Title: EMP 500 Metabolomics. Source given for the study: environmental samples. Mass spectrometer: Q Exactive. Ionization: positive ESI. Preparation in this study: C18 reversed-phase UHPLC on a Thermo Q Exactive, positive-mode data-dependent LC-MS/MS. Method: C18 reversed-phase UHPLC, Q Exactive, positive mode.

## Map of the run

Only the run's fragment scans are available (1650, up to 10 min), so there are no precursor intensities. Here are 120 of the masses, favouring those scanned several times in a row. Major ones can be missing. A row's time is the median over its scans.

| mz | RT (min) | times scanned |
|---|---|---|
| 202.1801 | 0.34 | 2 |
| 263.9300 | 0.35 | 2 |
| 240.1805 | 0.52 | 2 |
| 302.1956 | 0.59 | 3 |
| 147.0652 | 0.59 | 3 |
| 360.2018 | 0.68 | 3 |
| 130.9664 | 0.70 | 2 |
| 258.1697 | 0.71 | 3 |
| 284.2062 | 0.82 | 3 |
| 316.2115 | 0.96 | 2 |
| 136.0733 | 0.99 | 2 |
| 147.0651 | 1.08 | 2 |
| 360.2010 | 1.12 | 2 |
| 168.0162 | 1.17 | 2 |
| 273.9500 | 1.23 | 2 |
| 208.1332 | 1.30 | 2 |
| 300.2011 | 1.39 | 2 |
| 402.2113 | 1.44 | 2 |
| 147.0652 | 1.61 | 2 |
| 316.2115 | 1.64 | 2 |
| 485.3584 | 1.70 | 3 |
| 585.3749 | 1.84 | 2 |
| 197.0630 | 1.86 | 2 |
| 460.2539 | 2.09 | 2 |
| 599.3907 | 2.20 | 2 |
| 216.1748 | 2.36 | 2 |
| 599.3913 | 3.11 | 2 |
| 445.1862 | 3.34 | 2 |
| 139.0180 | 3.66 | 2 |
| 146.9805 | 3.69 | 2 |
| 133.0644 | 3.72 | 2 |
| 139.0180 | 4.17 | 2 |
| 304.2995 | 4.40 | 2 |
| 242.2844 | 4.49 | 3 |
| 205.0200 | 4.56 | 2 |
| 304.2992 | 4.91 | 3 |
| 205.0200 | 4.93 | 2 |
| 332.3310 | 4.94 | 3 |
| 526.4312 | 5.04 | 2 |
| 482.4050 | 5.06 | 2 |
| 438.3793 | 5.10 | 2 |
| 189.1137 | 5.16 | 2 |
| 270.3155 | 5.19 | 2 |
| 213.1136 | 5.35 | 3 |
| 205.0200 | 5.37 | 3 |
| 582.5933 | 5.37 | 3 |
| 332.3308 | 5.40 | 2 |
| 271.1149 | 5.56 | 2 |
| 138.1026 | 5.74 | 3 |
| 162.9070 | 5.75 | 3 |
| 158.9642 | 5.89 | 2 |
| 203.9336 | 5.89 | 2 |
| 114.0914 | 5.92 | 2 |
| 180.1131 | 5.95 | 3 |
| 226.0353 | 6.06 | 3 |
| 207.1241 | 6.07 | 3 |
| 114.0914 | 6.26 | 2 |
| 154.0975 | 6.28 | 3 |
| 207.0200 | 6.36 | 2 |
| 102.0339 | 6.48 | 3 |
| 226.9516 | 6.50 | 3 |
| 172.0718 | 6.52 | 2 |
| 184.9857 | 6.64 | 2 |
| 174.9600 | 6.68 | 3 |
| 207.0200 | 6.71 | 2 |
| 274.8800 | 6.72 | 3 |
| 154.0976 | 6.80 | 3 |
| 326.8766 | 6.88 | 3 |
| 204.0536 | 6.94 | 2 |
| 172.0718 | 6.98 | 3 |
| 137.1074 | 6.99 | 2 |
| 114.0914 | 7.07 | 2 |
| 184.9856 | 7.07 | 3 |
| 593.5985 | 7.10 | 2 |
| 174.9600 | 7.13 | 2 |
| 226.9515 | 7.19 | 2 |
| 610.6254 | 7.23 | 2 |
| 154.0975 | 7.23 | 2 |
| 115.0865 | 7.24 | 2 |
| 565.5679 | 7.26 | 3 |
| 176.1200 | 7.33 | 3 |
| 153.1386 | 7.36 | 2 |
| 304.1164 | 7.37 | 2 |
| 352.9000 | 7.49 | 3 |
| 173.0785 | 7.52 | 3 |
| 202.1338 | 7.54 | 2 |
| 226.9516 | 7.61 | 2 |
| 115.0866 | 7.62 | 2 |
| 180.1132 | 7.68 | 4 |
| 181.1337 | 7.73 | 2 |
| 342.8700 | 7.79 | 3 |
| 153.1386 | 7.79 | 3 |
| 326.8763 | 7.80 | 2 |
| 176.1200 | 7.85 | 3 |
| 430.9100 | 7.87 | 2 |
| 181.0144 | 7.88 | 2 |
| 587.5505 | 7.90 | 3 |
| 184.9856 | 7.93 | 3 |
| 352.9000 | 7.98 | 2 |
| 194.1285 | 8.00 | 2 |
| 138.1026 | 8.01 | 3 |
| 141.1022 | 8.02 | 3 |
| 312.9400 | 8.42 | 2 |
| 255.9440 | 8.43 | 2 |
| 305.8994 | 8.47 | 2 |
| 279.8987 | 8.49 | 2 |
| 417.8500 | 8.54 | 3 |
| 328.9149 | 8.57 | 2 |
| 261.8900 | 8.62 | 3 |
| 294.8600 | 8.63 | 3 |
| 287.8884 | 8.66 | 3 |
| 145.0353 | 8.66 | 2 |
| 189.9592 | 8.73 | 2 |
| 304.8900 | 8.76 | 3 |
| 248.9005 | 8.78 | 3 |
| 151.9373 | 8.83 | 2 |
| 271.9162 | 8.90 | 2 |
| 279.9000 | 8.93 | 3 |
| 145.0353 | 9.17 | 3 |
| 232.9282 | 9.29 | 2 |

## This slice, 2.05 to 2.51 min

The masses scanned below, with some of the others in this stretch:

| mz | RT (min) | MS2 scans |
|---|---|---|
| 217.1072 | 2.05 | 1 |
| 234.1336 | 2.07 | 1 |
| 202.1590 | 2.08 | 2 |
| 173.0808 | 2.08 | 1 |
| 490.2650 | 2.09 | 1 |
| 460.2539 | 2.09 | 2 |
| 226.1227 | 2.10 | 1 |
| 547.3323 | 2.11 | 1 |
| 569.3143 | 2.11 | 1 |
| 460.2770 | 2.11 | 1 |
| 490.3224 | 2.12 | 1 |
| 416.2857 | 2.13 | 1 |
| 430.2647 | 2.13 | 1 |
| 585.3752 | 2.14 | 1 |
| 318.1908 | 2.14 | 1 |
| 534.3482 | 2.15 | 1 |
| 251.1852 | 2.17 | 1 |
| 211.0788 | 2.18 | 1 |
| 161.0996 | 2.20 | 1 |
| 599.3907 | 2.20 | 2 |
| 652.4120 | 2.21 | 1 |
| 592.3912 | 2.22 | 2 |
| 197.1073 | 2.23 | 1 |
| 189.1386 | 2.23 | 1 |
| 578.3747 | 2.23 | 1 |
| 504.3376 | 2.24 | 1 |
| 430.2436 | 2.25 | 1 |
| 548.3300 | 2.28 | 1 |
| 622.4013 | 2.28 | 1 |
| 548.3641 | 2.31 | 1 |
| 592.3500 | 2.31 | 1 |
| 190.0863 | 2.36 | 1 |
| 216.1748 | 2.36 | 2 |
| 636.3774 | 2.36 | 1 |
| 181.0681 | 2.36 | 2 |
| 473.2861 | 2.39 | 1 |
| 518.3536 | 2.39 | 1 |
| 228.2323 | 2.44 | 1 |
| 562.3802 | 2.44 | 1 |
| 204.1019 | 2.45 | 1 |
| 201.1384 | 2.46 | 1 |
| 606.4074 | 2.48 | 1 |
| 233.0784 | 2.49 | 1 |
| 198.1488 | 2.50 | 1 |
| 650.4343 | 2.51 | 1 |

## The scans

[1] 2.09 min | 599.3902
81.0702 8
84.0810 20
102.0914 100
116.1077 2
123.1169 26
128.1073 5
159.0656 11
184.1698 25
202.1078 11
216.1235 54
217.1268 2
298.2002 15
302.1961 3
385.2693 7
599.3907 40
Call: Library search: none. Ranked ion formulas (unconfirmed): C31H55N2O9+ 0.13. Fragments with one fitting formula: 123.1169 C9H15+, 84.0810 C5H10N+, 81.0702 C6H9+.

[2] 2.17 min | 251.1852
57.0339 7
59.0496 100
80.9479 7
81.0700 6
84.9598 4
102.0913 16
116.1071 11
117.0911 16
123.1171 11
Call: C12H27O5+; most likely C12H26O5 as [M+H]+. No structure assigned. (p = 0.94).
Assigned peaks: 57.0339 C3H5O+; 59.0496 C3H7O+ loss of C9H20O4; 81.0700 C6H9+; 117.0911 C6H13O2+ loss of C6H14O3; 123.1171 C9H15+
Candidates for C12H26O5 [M+H]+, with the chance of each: Tetrapropylene glycol, CC(O)COC(C)COC(C)COC(C)CO (0.52); CC(O)COC(C)COCC(C)OCC(C)O (0.05); 1-[2-[2-(2-hydroxypropoxy)propoxy]propoxy]propan-2-ol, CC(O)COCC(C)OCC(C)OCC(C)O (0.05); CC(O)COCC(C)OC(C)COCC(C)O (0.05); something else (0.33)

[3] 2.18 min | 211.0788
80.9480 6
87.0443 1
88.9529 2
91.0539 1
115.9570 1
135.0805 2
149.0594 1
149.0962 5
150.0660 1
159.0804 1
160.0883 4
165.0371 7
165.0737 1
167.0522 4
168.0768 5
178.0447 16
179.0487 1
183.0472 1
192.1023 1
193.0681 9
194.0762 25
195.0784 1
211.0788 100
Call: C11H15O2S+; most likely C11H14O2S as [M+H]+. No structure assigned. (p = 0.77).
Assigned peaks: 87.0443 C4H7O2+ loss of C7H8S; 135.0805 C9H11O+ loss of C2H4OS; 149.0962 C10H13O+ loss of CH2OS; 160.0883 C11H12O+•; 165.0371 C9H9OS+ loss of C2H6O; 167.0522 C9H11OS+ loss of C2H4O; 178.0447 C10H10OS+•; 193.0681 C11H13OS+ loss of H2O; 194.0762 C11H14OS+•; 211.0788 C11H15O2S+ precursor

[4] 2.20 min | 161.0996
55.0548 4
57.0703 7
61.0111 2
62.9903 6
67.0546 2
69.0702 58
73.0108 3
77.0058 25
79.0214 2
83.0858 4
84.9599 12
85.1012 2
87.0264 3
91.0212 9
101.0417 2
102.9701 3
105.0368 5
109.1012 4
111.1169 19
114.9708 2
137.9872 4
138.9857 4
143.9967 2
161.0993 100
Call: C8H17OS+; most likely C8H16OS as [M+H]+. No structure assigned. (p = 0.84).
Assigned peaks: 55.0548 C4H7+ loss of C4H10OS; 57.0703 C4H9+ loss of C4H8OS; 62.9903 CH3OS+ loss of C7H14; 67.0546 C5H7+; 69.0702 C5H9+ loss of C3H8OS; 73.0108 C3H5S+ loss of C5H12O; 77.0058 C2H5OS+ loss of C6H12; 79.0214 C2H7OS+ loss of C6H10; 83.0858 C6H11+ loss of C2H6OS; 87.0264 C4H7S+ loss of C4H10O; 91.0212 C3H7OS+ loss of C5H10; 105.0368 C4H9OS+ loss of C4H8; 109.1012 C8H13+; 111.1169 C8H15+ loss of H2OS; 161.0993 C8H17OS+ precursor
Candidates for C8H16OS [M+H]+, with the chance of each: 1-sulfinyloctane, CCCCCCCC=S=O (0.22); 3-butyl-1-oxido-2,3,4,5-tetrahydrothiophen-1-ium, CCCCC1CC[S+]([O-])C1 (0.04); 2,4,6-trimethylthiane 1-oxide, CC1CC(C)S(=O)C(C)C1 (0.04); something else (0.70)

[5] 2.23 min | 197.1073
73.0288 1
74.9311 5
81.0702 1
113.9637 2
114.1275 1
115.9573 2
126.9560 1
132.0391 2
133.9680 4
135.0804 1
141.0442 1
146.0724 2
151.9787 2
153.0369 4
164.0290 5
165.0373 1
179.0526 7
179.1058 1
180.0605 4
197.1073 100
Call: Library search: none. No formula scored well. Losses from the precursor: C4H8 to 141.0442.

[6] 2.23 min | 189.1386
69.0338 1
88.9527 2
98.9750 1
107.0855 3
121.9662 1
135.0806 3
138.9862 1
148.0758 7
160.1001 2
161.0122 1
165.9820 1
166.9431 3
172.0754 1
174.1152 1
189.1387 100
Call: Ion formula probably C12H17N2+. A better scan would help confirm this.

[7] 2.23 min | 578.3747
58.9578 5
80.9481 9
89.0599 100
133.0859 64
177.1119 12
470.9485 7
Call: C25H56NO13+; most likely C25H52O13 as [M+NH4]+. No structure assigned. (p = 0.93).
Assigned peaks: 89.0599 C4H9O2+; 133.0859 C6H13O3+; 177.1119 C8H17O4+
Candidates for C25H52O13 [M+NH4]+, with the chance of each: COCCOCCOCCOCCOCCOCCOCCOCCOCCOCCOCCOCCO (0.19); CC(O)COCCOCCOCCOCCOCCOCCOCCOCCOCCOCCOCCO (0.11); something else (0.70)

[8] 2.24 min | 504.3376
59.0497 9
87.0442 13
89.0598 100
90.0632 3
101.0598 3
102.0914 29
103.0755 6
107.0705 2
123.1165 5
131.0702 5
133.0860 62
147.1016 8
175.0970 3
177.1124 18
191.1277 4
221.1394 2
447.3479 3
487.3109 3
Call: Ion formula C22H50NO11+; adduct and structure open. (p = 0.97).
Assigned peaks: 59.0497 C3H7O+; 87.0442 C4H7O2+; 89.0598 C4H9O2+; 103.0755 C5H11O2+; 123.1165 C9H15+; 131.0702 C6H11O3+; 133.0860 C6H13O3+; 147.1016 C7H15O3+; 177.1124 C8H17O4+

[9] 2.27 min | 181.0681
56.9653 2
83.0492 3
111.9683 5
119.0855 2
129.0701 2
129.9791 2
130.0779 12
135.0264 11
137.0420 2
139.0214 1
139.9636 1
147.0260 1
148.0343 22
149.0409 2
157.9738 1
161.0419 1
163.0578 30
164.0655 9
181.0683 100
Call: Ion formula C10H13OS+; adduct and structure open. (p = 0.99).
Assigned peaks: 83.0492 C5H7O+ loss of C5H6S; 119.0855 C9H11+ loss of CH2OS; 129.0701 C10H9+; 130.0779 C10H10+•; 135.0264 C8H7S+ loss of C2H6O; 137.0420 C8H9S+ loss of C2H4O; 148.0343 C9H8S+•; 163.0578 C10H11S+ loss of H2O; 164.0655 C10H12S+•; 181.0683 C10H13OS+ precursor

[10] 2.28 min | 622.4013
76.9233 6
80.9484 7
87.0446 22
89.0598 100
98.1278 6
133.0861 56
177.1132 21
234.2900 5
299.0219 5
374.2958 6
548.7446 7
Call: C27H60NO14+; most likely C27H56O14 as [M+NH4]+. No structure assigned. (p = 0.93).
Assigned peaks: 87.0446 C4H7O2+; 89.0598 C4H9O2+; 133.0861 C6H13O3+; 177.1132 C8H17O4+

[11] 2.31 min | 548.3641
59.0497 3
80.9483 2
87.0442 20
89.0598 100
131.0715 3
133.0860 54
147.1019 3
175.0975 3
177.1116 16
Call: C24H54NO12+; most likely C24H50O12 as [M+NH4]+. No structure assigned. (p = 0.93). Likely class: Organooxygen compounds.
Assigned peaks: 87.0442 C4H7O2+; 89.0598 C4H9O2+; 133.0860 C6H13O3+; 177.1116 C8H17O4+
Candidates for C24H50O12 [M+NH4]+, with the chance of each: CCOCCOCCOCCOCCOCCOCCOCCOCCOCCOCCOCCO (in silico) (0.13); something else (0.87)

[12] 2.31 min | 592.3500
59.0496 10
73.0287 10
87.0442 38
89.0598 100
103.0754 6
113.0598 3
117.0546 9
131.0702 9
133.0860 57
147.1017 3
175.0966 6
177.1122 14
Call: C25H54NO14+; most likely C25H50O14 as [M+NH4]+. No structure assigned. (p = 0.83).
Assigned peaks: 59.0496 C3H7O+; 73.0287 C3H5O2+; 87.0442 C4H7O2+; 89.0598 C4H9O2+; 103.0754 C5H11O2+; 117.0546 C5H9O3+; 131.0702 C6H11O3+; 133.0860 C6H13O3+; 175.0966 C8H15O4+; 177.1122 C8H17O4+
Candidates for C25H50O14 [M+NH4]+, with the chance of each: O=C(O)CCOCCOCCOCCOCCOCCOCCOCCOCCOCCOCCOCCO (0.13); O=COCCOCCOCCOCCOCCOCCOCCOCCOCCOCCOCCOCCO (in silico) (0.12); COC(=O)COCCOCCOCCOCCOCCOCCOCCOCCOCCOCCOCCO (0.09); something else (0.66)

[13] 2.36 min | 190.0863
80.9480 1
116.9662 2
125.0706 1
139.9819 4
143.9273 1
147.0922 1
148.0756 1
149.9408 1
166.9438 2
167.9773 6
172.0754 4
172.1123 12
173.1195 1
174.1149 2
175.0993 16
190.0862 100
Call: Ion formula C11H12NO2+; adduct and structure open. A better scan would help confirm this.

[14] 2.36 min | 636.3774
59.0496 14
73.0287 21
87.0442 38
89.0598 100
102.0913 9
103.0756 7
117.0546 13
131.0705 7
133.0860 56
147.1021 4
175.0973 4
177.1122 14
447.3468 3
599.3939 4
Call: C27H58NO15+; most likely C27H54O15 as [M+NH4]+. No structure assigned. A better scan would help confirm this. (p = 0.78).
Assigned peaks: 59.0496 C3H7O+; 73.0287 C3H5O2+; 87.0442 C4H7O2+; 89.0598 C4H9O2+; 103.0756 C5H11O2+; 117.0546 C5H9O3+; 131.0705 C6H11O3+; 133.0860 C6H13O3+; 175.0973 C8H15O4+; 177.1122 C8H17O4+
Candidates for C27H54O15 [M+NH4]+, with the chance of each: O=C(O)CCOCCOCCOCCOCCOCCOCCOCCOCCOCCOCCOCCOCCO (0.09); COC(=O)COCCOCCOCCOCCOCCOCCOCCOCCOCCOCCOCCOCCO (0.09); something else (0.82)

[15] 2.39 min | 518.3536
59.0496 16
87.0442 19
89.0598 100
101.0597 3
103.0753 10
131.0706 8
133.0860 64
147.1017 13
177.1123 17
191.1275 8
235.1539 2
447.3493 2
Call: C23H52NO11+; most likely C23H48O11 as [M+NH4]+. No structure assigned. (p = 0.97).
Assigned peaks: 59.0496 C3H7O+; 87.0442 C4H7O2+; 89.0598 C4H9O2+; 103.0753 C5H11O2+; 131.0706 C6H11O3+; 133.0860 C6H13O3+; 147.1017 C7H15O3+; 177.1123 C8H17O4+; 191.1275 C9H19O4+

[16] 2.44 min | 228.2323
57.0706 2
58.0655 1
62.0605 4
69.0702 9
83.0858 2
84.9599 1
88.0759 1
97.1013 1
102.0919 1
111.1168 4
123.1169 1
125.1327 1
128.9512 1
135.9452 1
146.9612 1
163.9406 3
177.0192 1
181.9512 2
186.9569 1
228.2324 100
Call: C14H30NO+; most likely C14H29NO as [M+H]+. No structure assigned. (p = 0.93).
Assigned peaks: 57.0706 C4H9+ loss of C10H21NO; 58.0655 C3H8N+ loss of C11H22O; 62.0605 C2H8NO+ loss of C12H22; 69.0702 C5H9+ loss of C9H21NO; 83.0858 C6H11+ loss of C8H19NO; 88.0759 C4H10NO+ loss of C10H20; 97.1013 C7H13+ loss of C7H17NO; 102.0919 C5H12NO+ loss of C9H18; 111.1168 C8H15+ loss of C6H15NO; 123.1169 C9H15+; 125.1327 C9H17+ loss of C5H13NO; 228.2324 C14H30NO+ precursor

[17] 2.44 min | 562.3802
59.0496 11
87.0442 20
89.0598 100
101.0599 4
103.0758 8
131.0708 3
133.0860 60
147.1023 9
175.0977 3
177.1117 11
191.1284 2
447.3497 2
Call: C25H56NO12+; most likely C25H52O12 as [M+NH4]+. No structure assigned. (p = 0.99).
Assigned peaks: 59.0496 C3H7O+; 87.0442 C4H7O2+; 89.0598 C4H9O2+; 101.0599 C5H9O2+; 103.0758 C5H11O2+; 133.0860 C6H13O3+; 147.1023 C7H15O3+; 177.1117 C8H17O4+
Candidates for C25H52O12 [M+NH4]+, with the chance of each: CC(C)OCCOCCOCCOCCOCCOCCOCCOCCOCCOCCOCCO (0.06); CCOCCOCCOCCOCCOCCOCCOCCOCCOCCOCCOCCOC (0.05); CC(COCCOCCOCCOCCOCCO)OCC(C)OCC(C)OCCOCCOCCO (in silico) (0.04); something else (0.85)

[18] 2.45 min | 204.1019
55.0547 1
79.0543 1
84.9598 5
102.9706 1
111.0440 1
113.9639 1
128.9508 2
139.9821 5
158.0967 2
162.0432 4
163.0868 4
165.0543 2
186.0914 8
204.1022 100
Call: C12H14NO2+; most likely C12H13NO2 as [M+H]+. No structure assigned.

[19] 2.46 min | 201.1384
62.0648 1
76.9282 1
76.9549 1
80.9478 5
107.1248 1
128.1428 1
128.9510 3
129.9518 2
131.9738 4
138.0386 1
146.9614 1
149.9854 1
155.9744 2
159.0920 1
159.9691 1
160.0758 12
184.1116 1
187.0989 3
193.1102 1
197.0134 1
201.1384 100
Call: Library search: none. No formula scored well. Fragments with one fitting formula: 159.0920 C10H11N2+.

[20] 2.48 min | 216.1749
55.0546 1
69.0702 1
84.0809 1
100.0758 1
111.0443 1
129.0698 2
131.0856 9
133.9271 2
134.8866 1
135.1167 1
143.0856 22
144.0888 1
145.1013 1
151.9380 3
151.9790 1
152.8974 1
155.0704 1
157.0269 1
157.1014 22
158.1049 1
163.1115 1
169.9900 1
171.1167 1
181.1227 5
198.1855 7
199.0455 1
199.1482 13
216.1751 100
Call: Ion formula C15H22N+; adduct and structure open. (p = 1.00).
Assigned peaks: 84.0809 C5H10N+ loss of C10H12; 129.0698 C10H9+ loss of C5H13N; 131.0856 C10H11+ loss of C5H11N; 143.0856 C11H11+ loss of C4H11N; 157.1014 C12H13+ loss of C3H9N; 199.1482 C15H19+ loss of NH3; 216.1751 C15H22N+ precursor

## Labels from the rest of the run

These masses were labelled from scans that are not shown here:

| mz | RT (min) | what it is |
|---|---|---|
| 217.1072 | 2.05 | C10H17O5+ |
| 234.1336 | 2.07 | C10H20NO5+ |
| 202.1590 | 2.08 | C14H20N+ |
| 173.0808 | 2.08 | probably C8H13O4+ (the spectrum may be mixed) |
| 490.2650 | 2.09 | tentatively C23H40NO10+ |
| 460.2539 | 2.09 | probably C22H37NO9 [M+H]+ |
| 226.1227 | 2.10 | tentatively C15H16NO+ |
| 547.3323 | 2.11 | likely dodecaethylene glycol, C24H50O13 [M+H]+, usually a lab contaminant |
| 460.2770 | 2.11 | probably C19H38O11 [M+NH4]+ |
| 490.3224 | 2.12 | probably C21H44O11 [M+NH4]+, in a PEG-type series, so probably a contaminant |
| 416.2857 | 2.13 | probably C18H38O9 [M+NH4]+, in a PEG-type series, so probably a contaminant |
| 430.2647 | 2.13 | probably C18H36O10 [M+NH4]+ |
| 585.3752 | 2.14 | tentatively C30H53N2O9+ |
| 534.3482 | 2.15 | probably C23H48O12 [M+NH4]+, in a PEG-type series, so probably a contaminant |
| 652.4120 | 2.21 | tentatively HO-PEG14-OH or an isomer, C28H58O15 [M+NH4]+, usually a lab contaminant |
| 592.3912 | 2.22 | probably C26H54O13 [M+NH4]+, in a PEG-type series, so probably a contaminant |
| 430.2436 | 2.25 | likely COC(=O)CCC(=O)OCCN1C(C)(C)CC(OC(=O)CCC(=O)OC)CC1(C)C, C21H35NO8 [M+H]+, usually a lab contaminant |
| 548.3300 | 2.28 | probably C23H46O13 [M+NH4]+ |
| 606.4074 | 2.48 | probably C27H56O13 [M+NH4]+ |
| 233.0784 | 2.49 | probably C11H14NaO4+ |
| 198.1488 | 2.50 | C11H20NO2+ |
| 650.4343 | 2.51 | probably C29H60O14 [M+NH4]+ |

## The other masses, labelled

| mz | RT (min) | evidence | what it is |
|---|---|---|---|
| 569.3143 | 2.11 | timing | probably [M+Na]+ of the molecule that gives 547.3323 (likely dodecaethylene glycol), usually a lab contaminant |
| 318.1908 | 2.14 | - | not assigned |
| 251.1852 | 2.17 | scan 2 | probably C12H26O5 [M+H]+ |
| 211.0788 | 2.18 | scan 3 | probably C11H14O2S [M+H]+ |
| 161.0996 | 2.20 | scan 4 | probably C8H16OS [M+H]+ |
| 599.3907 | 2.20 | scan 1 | not assigned |
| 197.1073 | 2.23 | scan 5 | not assigned |
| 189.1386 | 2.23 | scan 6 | tentatively C12H17N2+ |
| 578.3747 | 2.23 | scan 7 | probably C25H52O13 [M+NH4]+, in a PEG-type series, so probably a contaminant |
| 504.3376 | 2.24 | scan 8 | C22H50NO11+, in a PEG-type series, so probably a contaminant |
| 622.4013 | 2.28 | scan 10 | probably C27H56O14 [M+NH4]+, in a PEG-type series, so probably a contaminant |
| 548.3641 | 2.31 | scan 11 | probably C24H50O12 [M+NH4]+, in a PEG-type series, so probably a contaminant |
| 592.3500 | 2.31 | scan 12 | probably C25H50O14 [M+NH4]+ |
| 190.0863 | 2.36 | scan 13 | probably C11H12NO2+ |
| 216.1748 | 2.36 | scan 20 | C15H22N+ |
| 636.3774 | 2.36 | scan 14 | probably C27H54O15 [M+NH4]+ |
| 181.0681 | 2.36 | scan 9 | C10H13OS+ |
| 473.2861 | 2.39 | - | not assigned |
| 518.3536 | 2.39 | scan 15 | probably C23H48O11 [M+NH4]+ |
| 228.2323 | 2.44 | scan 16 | probably C14H29NO [M+H]+ |
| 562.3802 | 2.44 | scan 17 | probably C25H52O12 [M+NH4]+ |
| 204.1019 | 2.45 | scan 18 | probably C12H13NO2 [M+H]+ |
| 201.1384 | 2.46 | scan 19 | not assigned |

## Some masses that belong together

- At 2.11 min, 2 masses probably come from one molecule, likely dodecaethylene glycol (C24H50O13), usually a lab contaminant: 547.3323 [M+H]+ and 569.3143 [M+Na]+.